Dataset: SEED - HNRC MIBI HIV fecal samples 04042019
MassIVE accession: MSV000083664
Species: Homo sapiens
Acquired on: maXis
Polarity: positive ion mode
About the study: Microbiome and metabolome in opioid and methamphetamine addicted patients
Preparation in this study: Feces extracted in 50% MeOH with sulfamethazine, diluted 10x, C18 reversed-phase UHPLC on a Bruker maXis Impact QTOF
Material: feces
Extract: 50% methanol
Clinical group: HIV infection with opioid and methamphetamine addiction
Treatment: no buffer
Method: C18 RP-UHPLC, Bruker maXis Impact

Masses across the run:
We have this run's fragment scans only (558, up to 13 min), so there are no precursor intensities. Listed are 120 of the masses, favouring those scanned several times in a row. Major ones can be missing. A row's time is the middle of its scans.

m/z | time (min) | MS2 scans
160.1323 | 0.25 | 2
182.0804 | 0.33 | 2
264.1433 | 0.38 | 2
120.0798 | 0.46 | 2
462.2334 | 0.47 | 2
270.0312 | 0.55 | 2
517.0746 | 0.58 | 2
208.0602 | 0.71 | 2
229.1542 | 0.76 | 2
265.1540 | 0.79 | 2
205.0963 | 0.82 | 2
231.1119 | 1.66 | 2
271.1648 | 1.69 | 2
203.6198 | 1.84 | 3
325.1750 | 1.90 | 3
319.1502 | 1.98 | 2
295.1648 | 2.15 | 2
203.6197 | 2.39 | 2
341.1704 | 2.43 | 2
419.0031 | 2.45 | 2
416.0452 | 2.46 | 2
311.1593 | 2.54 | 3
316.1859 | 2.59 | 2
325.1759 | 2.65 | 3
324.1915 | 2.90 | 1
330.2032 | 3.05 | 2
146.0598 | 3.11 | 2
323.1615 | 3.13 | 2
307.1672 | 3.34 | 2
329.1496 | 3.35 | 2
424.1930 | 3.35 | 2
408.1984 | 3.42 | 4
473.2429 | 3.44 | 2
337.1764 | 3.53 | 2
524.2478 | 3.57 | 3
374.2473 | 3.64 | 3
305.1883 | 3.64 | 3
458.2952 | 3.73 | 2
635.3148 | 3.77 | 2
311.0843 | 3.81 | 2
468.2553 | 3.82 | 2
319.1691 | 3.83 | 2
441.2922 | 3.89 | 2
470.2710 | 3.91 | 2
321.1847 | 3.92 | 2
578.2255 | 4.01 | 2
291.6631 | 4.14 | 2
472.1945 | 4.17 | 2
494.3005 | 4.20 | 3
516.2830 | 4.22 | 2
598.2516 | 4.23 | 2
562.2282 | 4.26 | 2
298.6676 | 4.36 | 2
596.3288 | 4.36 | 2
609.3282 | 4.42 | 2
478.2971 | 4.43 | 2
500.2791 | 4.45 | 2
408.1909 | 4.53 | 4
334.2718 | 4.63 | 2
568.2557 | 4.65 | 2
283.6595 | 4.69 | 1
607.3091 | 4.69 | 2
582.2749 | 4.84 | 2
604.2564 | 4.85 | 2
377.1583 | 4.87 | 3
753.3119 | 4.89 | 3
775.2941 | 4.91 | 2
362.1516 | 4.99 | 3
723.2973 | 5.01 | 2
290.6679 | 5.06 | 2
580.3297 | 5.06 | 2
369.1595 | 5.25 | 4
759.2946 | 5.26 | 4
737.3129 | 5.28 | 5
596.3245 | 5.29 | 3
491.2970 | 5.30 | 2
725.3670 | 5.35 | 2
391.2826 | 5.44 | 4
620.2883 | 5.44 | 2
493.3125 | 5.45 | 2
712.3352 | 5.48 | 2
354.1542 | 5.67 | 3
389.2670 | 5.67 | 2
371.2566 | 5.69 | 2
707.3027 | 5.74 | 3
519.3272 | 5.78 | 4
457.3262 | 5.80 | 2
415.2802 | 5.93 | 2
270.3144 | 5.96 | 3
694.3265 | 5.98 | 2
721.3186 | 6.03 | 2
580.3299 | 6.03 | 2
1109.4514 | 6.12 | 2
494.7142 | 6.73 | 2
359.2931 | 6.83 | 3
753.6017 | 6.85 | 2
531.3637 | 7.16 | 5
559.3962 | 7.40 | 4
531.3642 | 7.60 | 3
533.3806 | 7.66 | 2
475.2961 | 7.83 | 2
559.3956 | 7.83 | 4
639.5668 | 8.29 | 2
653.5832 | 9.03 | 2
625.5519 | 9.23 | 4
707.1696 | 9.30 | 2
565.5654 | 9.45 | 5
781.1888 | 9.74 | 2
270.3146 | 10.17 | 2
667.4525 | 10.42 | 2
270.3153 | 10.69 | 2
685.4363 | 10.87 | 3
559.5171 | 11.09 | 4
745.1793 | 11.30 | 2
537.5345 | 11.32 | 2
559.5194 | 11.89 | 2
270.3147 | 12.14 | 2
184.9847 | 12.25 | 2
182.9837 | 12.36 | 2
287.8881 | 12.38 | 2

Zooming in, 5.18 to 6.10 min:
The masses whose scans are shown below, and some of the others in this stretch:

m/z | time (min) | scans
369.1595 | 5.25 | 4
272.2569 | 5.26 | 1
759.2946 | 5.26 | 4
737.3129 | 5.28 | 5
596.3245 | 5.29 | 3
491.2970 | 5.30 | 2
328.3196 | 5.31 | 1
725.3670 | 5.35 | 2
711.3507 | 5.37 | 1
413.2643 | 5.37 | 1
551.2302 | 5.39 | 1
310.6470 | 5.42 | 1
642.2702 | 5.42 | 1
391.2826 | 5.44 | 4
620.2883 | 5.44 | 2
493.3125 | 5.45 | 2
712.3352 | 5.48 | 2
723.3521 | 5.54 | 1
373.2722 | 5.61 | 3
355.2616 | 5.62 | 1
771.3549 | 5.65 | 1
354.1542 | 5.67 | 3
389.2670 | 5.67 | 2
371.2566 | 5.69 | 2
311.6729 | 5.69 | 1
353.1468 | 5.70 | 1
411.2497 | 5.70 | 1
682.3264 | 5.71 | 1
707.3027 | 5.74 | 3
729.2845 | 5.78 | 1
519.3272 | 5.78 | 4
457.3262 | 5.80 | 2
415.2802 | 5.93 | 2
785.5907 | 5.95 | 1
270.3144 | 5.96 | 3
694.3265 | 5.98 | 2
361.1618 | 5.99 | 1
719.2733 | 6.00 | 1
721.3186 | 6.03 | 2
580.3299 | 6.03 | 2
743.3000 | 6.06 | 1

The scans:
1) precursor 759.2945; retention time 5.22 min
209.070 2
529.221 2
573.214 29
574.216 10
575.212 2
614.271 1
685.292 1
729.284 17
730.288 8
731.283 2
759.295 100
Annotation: C37H48N6NaO6S2+; most likely C37H48N6O6S2 as [M+Na]+. No structure assigned. (p = 0.95).
Ranked candidates for C37H48N6O6S2 [M+Na]+: 0.45 CC(C)c1nc(CN(CO)C(=O)NC(C(=O)NC(Cc2ccccc2)CC(O)C(Cc2ccccc2)NC(=O)OCc2cncs2)C(C)C)cs1 | 0.10 Hydroxy Ritonavir, CC(C)C(NC(=O)N(C)Cc1csc(C(C)(C)O)n1)C(=O)NC(Cc1ccccc1)CC(O)C(Cc1ccccc1)NC(=O)OCc1cncs1 | 0.45 something else
Peak formulas, by exact mass: m/z 729.284 C36H46N6NaO5S2+ (loss of CH2O) | m/z 759.295 precursor

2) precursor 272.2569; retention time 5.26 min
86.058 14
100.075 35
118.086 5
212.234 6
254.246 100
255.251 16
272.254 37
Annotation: C16H34NO2+; most likely C16H33NO2 as [M+H]+. No structure assigned. (p = 0.81).
Ranked candidates for C16H33NO2 [M+H]+: 0.11 CCCCCCCCCCCCN1CCOC(O)C1 (in silico) | 0.89 something else
Peak formulas, by exact mass: m/z 86.058 C4H8NO+ | m/z 100.075 C5H10NO+ | m/z 254.246 C16H32NO+ (loss of H2O) | m/z 272.254 precursor

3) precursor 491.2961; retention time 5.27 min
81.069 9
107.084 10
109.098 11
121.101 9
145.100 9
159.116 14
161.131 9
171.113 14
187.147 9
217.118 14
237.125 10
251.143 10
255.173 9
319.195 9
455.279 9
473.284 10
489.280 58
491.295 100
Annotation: Ion formula probably C26H44NaO7+. This scan alone may not settle the call. (p = 0.77).
Peak formulas, by exact mass: m/z 81.069 C6H9+ | m/z 107.084 C8H11+ | m/z 121.101 C9H13+ | m/z 145.100 C11H13+ | m/z 159.116 C12H15+ | m/z 161.131 C12H17+ | m/z 187.147 C14H19+ | m/z 217.118 C12H18NaO2+ | m/z 237.125 C17H17O+ | m/z 255.173 C18H23O+ | m/z 473.284 C26H42NaO6+ (loss of H2O) | m/z 491.295 precursor

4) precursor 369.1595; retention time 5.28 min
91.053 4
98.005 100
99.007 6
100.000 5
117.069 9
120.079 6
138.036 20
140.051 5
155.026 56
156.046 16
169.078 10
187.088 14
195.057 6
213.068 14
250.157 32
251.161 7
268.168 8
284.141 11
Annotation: Low-mass fragments fit 120.079 C8H10N+, 117.069 C9H9+.

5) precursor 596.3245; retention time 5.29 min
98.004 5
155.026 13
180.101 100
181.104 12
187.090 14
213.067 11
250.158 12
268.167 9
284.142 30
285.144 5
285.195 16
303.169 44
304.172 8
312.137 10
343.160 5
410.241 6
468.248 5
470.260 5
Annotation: Tentatively CC(C)C(NC(=O)N(C)Cc1csc(C(C)(C)O)n1)C(=O)NC(Cc1ccccc1)CC(O)C(N)Cc1ccccc1 (C32H45N5O4S, [M+H]+). (p = 0.70).
Ranked candidates for C32H45N5O4S [M+H]+: 0.70 CC(C)C(NC(=O)N(C)Cc1csc(C(C)(C)O)n1)C(=O)NC(Cc1ccccc1)CC(O)C(N)Cc1ccccc1 | 0.30 something else
Peak formulas, by exact mass: m/z 98.004 C4H4NS+ | m/z 155.026 C6H7N2OS+ | m/z 180.101 C10H14NO2+ | m/z 285.195 C18H25N2O+ | m/z 470.260 C30H36N3S+

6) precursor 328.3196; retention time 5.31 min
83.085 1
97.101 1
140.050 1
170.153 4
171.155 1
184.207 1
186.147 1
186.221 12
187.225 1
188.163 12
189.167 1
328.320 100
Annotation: C20H42NO2+; most likely C20H42NO2 as [M]+. No structure assigned. (p = 0.88).
Ranked candidates for C20H41NO2 [M]+: 0.18 8-[decyl(dimethyl)azaniumyl]octanoate, CCCCCCCCCC[N+](C)(C)CCCCCCCC(=O)[O-] | 0.82 something else
Peak formulas, by exact mass: m/z 83.085 C6H11+ | m/z 97.101 C7H13+ | m/z 170.153 C10H20NO+ | m/z 186.147 C10H20NO2+ | m/z 186.221 C12H28N+ | m/z 188.163 C10H22NO2+ | m/z 328.320 precursor

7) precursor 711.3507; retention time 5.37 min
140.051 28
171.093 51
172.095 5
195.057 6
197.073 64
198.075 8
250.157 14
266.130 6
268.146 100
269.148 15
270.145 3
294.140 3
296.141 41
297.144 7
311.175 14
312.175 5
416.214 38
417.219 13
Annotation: C36H51N6O7S+; most likely C36H50N6O7S as [M+H]+. No structure assigned. (p = 0.83).
Peak formulas, by exact mass: m/z 140.051 C7H10NS+ | m/z 171.093 C8H15N2S+ | m/z 195.057 C9H11N2OS+ | m/z 197.073 C9H13N2OS+ | m/z 268.146 C13H22N3OS+

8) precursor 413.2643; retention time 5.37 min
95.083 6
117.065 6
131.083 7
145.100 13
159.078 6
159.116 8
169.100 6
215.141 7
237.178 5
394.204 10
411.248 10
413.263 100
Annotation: Ion formula probably C24H38NaO4+. (p = 0.65).
Ranked candidates for C24H38O4 [M+Na]+: 0.17 CC(=O)OC1CC=C(C)CCC(C(C)CCC=C(C)C)C(OC(C)=O)C=C1C | 0.08 Apocholic acid, CC(CCC(=O)O)C1CCC2=C3CCC4CC(O)CCC4(C)C3CC(O)C21C | 0.75 something else
Peak formulas, by exact mass: m/z 145.100 C11H13+ | m/z 159.078 C11H11O+ | m/z 159.116 C12H15+ | m/z 169.100 C13H13+ | m/z 215.141 C15H19O+ | m/z 413.263 precursor

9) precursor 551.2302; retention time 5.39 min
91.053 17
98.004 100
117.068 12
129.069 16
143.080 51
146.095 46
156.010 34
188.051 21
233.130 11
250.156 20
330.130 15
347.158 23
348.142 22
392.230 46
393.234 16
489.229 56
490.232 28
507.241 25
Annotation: Tentatively CC(C)C1NC(=O)N(C(Cc2ccccc2)CC(O)C(Cc2ccccc2)NC(=O)OCc2cncs2)C1=O (C29H34N4O5S, [M+H]+). (p = 0.68).
Ranked candidates for C29H34N4O5S [M+H]+: 0.68 CC(C)C1NC(=O)N(C(Cc2ccccc2)CC(O)C(Cc2ccccc2)NC(=O)OCc2cncs2)C1=O | 0.05 CC(C)C1NC(=O)N(C(Cc2ccccc2)CC(O)C(Cc2ccccc2)N(Cc2cncs2)C(=O)O)C1=O | 0.27 something else
Peak formulas, by exact mass: m/z 91.053 C7H7+ | m/z 98.004 C4H4NS+ | m/z 117.068 C9H9+ | m/z 129.069 C10H9+ | m/z 143.080 C6H11N2O2+ | m/z 146.095 C10H12N+ | m/z 156.010 C6H6NO2S+ | m/z 188.051 C11H10NS+ | m/z 392.230 C24H30N3O2+ | m/z 489.229 C28H33N4O2S+ (loss of CH2O3) | m/z 507.241 C28H35N4O3S+ (loss of CO2)

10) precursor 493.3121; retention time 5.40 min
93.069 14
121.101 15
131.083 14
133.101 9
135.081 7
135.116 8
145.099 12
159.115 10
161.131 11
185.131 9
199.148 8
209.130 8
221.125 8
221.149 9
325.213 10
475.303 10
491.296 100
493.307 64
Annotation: Low-mass fragments fit 161.131 C12H17+, 135.116 C10H15+, 133.101 C10H13+, 121.101 C9H13+, 93.069 C7H9+.

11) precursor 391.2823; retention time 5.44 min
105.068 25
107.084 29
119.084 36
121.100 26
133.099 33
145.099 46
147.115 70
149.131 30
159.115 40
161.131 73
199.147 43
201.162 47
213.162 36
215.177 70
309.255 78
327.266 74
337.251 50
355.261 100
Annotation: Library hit: 12-Ketolithocholic acid; C24H38O4; [M+H]+; CC(CCC(=O)O)C1CCC2C3CCC4CC(O)CCC4(C)C3CC(=O)C12C.
Peak formulas, by exact mass: m/z 105.068 C8H9+ | m/z 107.084 C8H11+ | m/z 119.084 C9H11+ | m/z 121.100 C9H13+ | m/z 133.099 C10H13+ | m/z 145.099 C11H13+ | m/z 147.115 C11H15+ | m/z 149.131 C11H17+ | m/z 159.115 C12H15+ | m/z 161.131 C12H17+ | m/z 199.147 C15H19+ | m/z 201.162 C15H21+ | m/z 213.162 C16H21+ | m/z 215.177 C16H23+ | m/z 309.255 C23H33+ | m/z 327.266 C23H35O+ (loss of CH2O2 + H2O) | m/z 337.251 C24H33O+ (loss of 3 H2O) | m/z 355.261 C24H35O2+ (loss of 2 H2O)

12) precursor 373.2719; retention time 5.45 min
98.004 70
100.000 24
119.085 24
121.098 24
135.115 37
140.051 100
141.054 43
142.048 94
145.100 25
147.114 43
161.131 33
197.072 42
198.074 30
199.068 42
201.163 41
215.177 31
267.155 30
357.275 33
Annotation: Low-mass fragments fit 161.131 C12H17+, 145.100 C11H13+, 135.115 C10H15+, 119.085 C9H11+.

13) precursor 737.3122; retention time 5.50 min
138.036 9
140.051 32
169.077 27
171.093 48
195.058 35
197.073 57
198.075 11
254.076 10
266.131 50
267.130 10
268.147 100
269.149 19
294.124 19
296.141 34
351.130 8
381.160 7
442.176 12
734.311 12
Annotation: This mass peaks at the same time as that of scan 1, and the two masses fit one molecule, C37H48N6O6S2, as [M+Na]+ there and [M+H]+ here. So this ion is probably C37H49N6O6S2+.
Ranked candidates for C37H48N6O6S2 [M+H]+: 0.08 Hydroxy Ritonavir, CC(C)C(NC(=O)N(C)Cc1csc(C(C)(C)O)n1)C(=O)NC(Cc1ccccc1)CC(O)C(Cc1ccccc1)NC(=O)OCc1cncs1 | 0.06 CC(C)c1nc(CN(C)C(=O)NC(C(=O)NC(Cc2ccccc2)CC(O)C(Cc2ccccc2)NC(=O)OOCc2cncs2)C(C)C)cs1 | 0.86 something else
Peak formulas, by exact mass: m/z 138.036 C7H8NS+ | m/z 140.051 C7H10NS+ | m/z 169.077 C8H13N2S+ | m/z 171.093 C8H15N2S+ | m/z 197.073 C9H13N2OS+

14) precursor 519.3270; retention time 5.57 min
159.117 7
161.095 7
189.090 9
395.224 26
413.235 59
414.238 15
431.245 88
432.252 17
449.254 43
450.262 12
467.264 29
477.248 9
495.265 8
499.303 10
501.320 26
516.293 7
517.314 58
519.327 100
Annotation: Ion formula probably C28H48NaO7+. This scan alone may not settle the call.

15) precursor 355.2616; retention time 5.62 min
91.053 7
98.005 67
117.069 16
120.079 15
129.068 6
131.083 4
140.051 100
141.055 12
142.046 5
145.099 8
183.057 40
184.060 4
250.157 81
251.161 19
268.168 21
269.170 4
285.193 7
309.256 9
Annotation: Low-mass fragments fit 117.069 C9H9+, 91.053 C7H7+.

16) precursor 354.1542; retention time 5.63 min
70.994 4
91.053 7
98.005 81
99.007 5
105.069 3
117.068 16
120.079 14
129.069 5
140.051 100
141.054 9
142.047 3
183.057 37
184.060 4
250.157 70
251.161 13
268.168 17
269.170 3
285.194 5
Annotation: Low-mass fragments fit 129.069 C10H9+, 120.079 C8H10N+, 117.068 C9H9+.

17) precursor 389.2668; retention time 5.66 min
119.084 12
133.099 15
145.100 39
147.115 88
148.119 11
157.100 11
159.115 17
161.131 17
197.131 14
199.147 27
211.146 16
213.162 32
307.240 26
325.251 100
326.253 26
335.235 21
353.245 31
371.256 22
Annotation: Ion formula C24H37O4+; adduct and structure open. (p = 1.00). Class: Steroids and steroid derivatives.
Peak formulas, by exact mass: m/z 119.084 C9H11+ | m/z 133.099 C10H13+ | m/z 145.100 C11H13+ | m/z 147.115 C11H15+ | m/z 157.100 C12H13+ | m/z 159.115 C12H15+ | m/z 161.131 C12H17+ | m/z 197.131 C15H17+ | m/z 199.147 C15H19+ | m/z 211.146 C16H19+ | m/z 213.162 C16H21+ | m/z 307.240 C23H31+ | m/z 325.251 C23H33O+ (loss of CH2O2 + H2O) | m/z 335.235 C24H31O+ (loss of 3 H2O) | m/z 353.245 C24H33O2+ (loss of 2 H2O) | m/z 371.256 C24H35O3+ (loss of H2O)

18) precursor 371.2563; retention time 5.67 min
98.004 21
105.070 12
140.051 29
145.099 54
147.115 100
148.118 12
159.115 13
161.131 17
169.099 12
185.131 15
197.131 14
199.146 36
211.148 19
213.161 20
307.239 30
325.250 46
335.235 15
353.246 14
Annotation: Ion formula C24H35O3+; adduct and structure open. (p = 1.00).
Peak formulas, by exact mass: m/z 105.070 C8H9+ | m/z 145.099 C11H13+ | m/z 147.115 C11H15+ | m/z 159.115 C12H15+ | m/z 161.131 C12H17+ | m/z 169.099 C13H13+ | m/z 185.131 C14H17+ | m/z 197.131 C15H17+ | m/z 199.146 C15H19+ | m/z 211.148 C16H19+ | m/z 213.161 C16H21+ | m/z 307.239 C23H31+ (loss of CH2O2 + H2O) | m/z 325.250 C23H33O+ (loss of CH2O2) | m/z 335.235 C24H31O+ (loss of 2 H2O) | m/z 353.246 C24H33O2+ (loss of H2O)

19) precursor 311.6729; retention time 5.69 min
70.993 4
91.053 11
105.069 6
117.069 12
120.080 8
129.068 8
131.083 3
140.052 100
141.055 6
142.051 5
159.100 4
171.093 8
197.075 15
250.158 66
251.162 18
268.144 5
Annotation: Low-mass fragments fit 105.069 C8H9+, 91.053 C7H7+.

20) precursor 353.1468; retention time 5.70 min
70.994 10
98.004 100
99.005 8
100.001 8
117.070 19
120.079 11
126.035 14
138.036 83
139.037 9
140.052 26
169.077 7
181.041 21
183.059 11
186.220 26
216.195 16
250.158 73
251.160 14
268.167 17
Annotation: Low-mass fragments fit 117.070 C9H9+, 100.001 C3H2NO3+.

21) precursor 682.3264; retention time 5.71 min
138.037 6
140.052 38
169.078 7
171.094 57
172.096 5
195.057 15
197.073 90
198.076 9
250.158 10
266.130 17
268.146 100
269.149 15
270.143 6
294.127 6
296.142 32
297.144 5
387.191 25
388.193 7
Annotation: C35H48N5O7S+; most likely C35H47N5O7S as [M+H]+. No structure assigned. (p = 0.92).
Ranked candidates for C35H47N5O7S [M+H]+: 0.19 CC(C)c1nc(CN(C)C(=O)NC(C(=O)NC(Cc2ccccc2)CC(O)C(Cc2ccccc2)NC(=O)OCC(=O)O)C(C)C)cs1 (in silico) | 0.04 CC(C)c1nc(CN(C)C(=O)NC(C(=O)NC(Cc2ccccc2)C(O)CC(Cc2ccccc2)NC(=O)OCC(=O)O)C(C)C)cs1 (in silico) | 0.77 something else
Peak formulas, by exact mass: m/z 138.037 C7H8NS+ | m/z 140.052 C7H10NS+ | m/z 169.078 C8H13N2S+ | m/z 171.094 C8H15N2S+ | m/z 195.057 C9H11N2OS+ | m/z 197.073 C9H13N2OS+ | m/z 270.143 C12H20N3O4+

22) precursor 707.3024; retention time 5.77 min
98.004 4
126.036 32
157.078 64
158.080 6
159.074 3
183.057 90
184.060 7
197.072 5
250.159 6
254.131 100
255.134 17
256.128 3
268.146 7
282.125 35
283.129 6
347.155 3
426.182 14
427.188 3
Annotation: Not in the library, but it fragments like Ritonavir (CC(C)c1nc(CN(C)C(=O)NC(C(=O)NC(Cc2ccccc2)CC(O)C(Cc2ccccc2)NC(=O)OCc2cncs2)C(C)C)cs1) offset by -14.0157 = -CH2. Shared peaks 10, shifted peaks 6. Formula C36H46N6O5S2, [M+H]+. Probably one CH2 fewer (demethylated form or lower homolog); the site is not known. Treat the relationship as a lead only.
Peak formulas, by exact mass: m/z 98.004 C4H4NS+ | m/z 126.036 C6H8NS+ | m/z 157.078 C7H13N2S+ | m/z 183.057 C8H11N2OS+ | m/z 197.072 C9H13N2OS+ | m/z 254.131 C12H20N3OS+ | m/z 268.146 C13H22N3OS+

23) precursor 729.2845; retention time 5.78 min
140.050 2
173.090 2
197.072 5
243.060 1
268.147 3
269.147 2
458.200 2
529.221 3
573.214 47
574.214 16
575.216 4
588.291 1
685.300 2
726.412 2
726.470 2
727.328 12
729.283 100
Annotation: Elutes with scan 22, and the two masses fit one molecule, C36H46N6O5S2, as [M+H]+ there and [M+Na]+ here. So this ion is probably C36H46N6NaO5S2+.

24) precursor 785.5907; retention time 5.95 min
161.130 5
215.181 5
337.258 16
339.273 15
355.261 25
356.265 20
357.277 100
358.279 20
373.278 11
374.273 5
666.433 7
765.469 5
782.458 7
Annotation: Ion formula C48H81O8+; adduct and structure open. (p = 0.98).
Peak formulas, by exact mass: m/z 355.261 C24H35O2+ | m/z 356.265 C24H36O2+• | m/z 357.277 C24H37O2+

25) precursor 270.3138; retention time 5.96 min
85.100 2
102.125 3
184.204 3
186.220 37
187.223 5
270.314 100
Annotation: Ion formula C18H40N+; adduct and structure open. (p = 1.00). Class: Organonitrogen compounds.
Peak formulas, by exact mass: m/z 85.100 C6H13+ | m/z 184.204 C12H26N+ (loss of C6H14) | m/z 186.220 C12H28N+ (loss of C6H12) | m/z 270.314 precursor

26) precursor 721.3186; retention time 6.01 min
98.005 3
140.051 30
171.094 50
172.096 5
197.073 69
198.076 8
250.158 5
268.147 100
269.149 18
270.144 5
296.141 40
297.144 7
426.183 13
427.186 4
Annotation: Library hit: Ritonavir; C37H48N6O5S2; [M+H]+; C(NC(=O)N(C)Cc1csc(C(C)C)n1)(C(=O)NC(Cc1ccccc1)CC(O)C(Cc1ccccc1)NC(=O)OCc1cncs1)C(C)C.
Peak formulas, by exact mass: m/z 140.051 C7H10NS+ (piece *Cc1csc(C(C)C)n1) | m/z 171.094 C8H15N2S+ (piece *N(C)Cc1csc(C(C)C)n1) | m/z 197.073 C9H13N2OS+ (piece *C(=O)N(C)Cc1csc(C(C)C)n1)

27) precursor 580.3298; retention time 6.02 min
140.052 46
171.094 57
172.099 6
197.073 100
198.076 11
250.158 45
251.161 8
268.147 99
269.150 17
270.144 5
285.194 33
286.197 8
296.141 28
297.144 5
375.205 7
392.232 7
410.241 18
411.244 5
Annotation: [M+H]+ of C32H45N5O3S; a weak lead is CC(C)c1nc(CN(C)C(=O)NC(C(=O)NC(Cc2ccccc2)CC(O)C(N)Cc2ccccc2)C(C)C)cs1 or something close to it. (p = 0.52).
Ranked candidates for C32H45N5O3S [M+H]+: 0.46 CC(C)c1nc(CN(C)C(=O)NC(C(=O)NC(Cc2ccccc2)CC(O)C(N)Cc2ccccc2)C(C)C)cs1 | 0.54 something else
Peak formulas, by exact mass: m/z 140.052 C7H10NS+ | m/z 171.094 C8H15N2S+ | m/z 197.073 C9H13N2OS+ | m/z 250.158 C18H20N+ | m/z 285.194 C18H25N2O+

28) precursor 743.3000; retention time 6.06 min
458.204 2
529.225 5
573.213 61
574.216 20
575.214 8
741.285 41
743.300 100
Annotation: Appears at about the same time as scan 26, and the two masses fit one molecule, C37H48N6O5S2, as [M+H]+ there and [M+Na]+ here. C37H48N6O5S2, [M+Na]+: Ritonavir or an isomer (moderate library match). c1(COC(=O)NC(Cc2ccccc2)C(O)CC(Cc2ccccc2)NC(=O)C(NC(=O)N(C)Cc2csc(C(C)C)n2)C(C)C)cncs1

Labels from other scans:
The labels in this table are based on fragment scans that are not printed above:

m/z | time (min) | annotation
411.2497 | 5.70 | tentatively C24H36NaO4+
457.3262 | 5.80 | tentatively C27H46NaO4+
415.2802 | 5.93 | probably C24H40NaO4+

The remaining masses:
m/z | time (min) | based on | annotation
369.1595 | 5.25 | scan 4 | not assigned
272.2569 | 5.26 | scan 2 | probably C16H33NO2 [M+H]+
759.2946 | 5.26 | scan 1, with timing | probably [M+Na]+ of the molecule that gives 737.3129 (C37H48N6O6S2)
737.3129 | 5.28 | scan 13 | probably C37H48N6O6S2 [M+H]+
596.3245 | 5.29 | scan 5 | tentatively CC(C)C(NC(=O)N(C)Cc1csc(C(C)(C)O)n1)C(=O)NC(Cc1ccccc1)CC(O)C(N)Cc1ccccc1, C32H45N5O4S [M+H]+
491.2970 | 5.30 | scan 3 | tentatively C26H44NaO7+
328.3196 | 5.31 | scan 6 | probably C20H42NO2 [M]+
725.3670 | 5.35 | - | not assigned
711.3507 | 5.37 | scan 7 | probably C36H50N6O7S [M+H]+
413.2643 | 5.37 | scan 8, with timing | probably [M+Na]+ of the molecule that gives 391.2826 (putatively 12-Ketolithocholic acid)
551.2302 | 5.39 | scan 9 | tentatively CC(C)C1NC(=O)N(C(Cc2ccccc2)CC(O)C(Cc2ccccc2)NC(=O)OCc2cncs2)C1=O, C29H34N4O5S [M+H]+
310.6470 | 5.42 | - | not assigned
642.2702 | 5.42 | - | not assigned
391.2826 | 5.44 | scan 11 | putatively 12-Ketolithocholic acid, C24H38O4 [M+H]+
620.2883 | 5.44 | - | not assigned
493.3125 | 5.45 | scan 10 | not assigned
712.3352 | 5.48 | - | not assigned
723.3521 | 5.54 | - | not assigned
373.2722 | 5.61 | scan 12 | not assigned
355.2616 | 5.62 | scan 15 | not assigned
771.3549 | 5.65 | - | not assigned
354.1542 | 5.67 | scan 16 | not assigned
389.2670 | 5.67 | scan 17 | C24H37O4+
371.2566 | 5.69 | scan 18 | C24H35O3+
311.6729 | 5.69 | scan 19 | not assigned
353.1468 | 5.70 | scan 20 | not assigned
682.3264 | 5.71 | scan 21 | probably C35H47N5O7S [M+H]+
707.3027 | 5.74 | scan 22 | probably C36H46N6O5S2 [M+H]+
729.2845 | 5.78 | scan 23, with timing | probably [M+Na]+ of the molecule that gives 707.3027 (C36H46N6O5S2)
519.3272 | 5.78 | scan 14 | tentatively C28H48NaO7+
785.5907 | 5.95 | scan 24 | C48H81O8+
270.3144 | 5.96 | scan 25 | C18H40N+
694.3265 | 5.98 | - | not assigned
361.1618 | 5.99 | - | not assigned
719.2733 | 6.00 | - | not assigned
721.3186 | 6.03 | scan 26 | putatively Ritonavir, C37H48N6O5S2 [M+H]+
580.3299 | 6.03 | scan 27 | tentatively CC(C)c1nc(CN(C)C(=O)NC(C(=O)NC(Cc2ccccc2)CC(O)C(N)Cc2ccccc2)C(C)C)cs1 or an isomer, C32H45N5O3S [M+H]+
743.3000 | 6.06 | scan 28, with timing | probably [M+Na]+ of the molecule that gives 721.3186 (putatively Ritonavir)

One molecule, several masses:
- At 5.28 min, 2 masses probably come from one molecule, C37H48N6O6S2: 737.3129 [M+H]+ and 759.2946 [M+Na]+.
- At 5.44 min, 2 masses probably come from one molecule, putatively 12-Ketolithocholic acid (C24H38O4): 391.2826 [M+H]+ and 413.2643 [M+Na]+.
- At 5.74 min, 2 masses probably come from one molecule, C36H46N6O5S2: 707.3027 [M+H]+ and 729.2845 [M+Na]+.
- At 6.03 min, 2 masses probably come from one molecule, putatively Ritonavir (C37H48N6O5S2): 721.3186 [M+H]+ and 743.3000 [M+Na]+.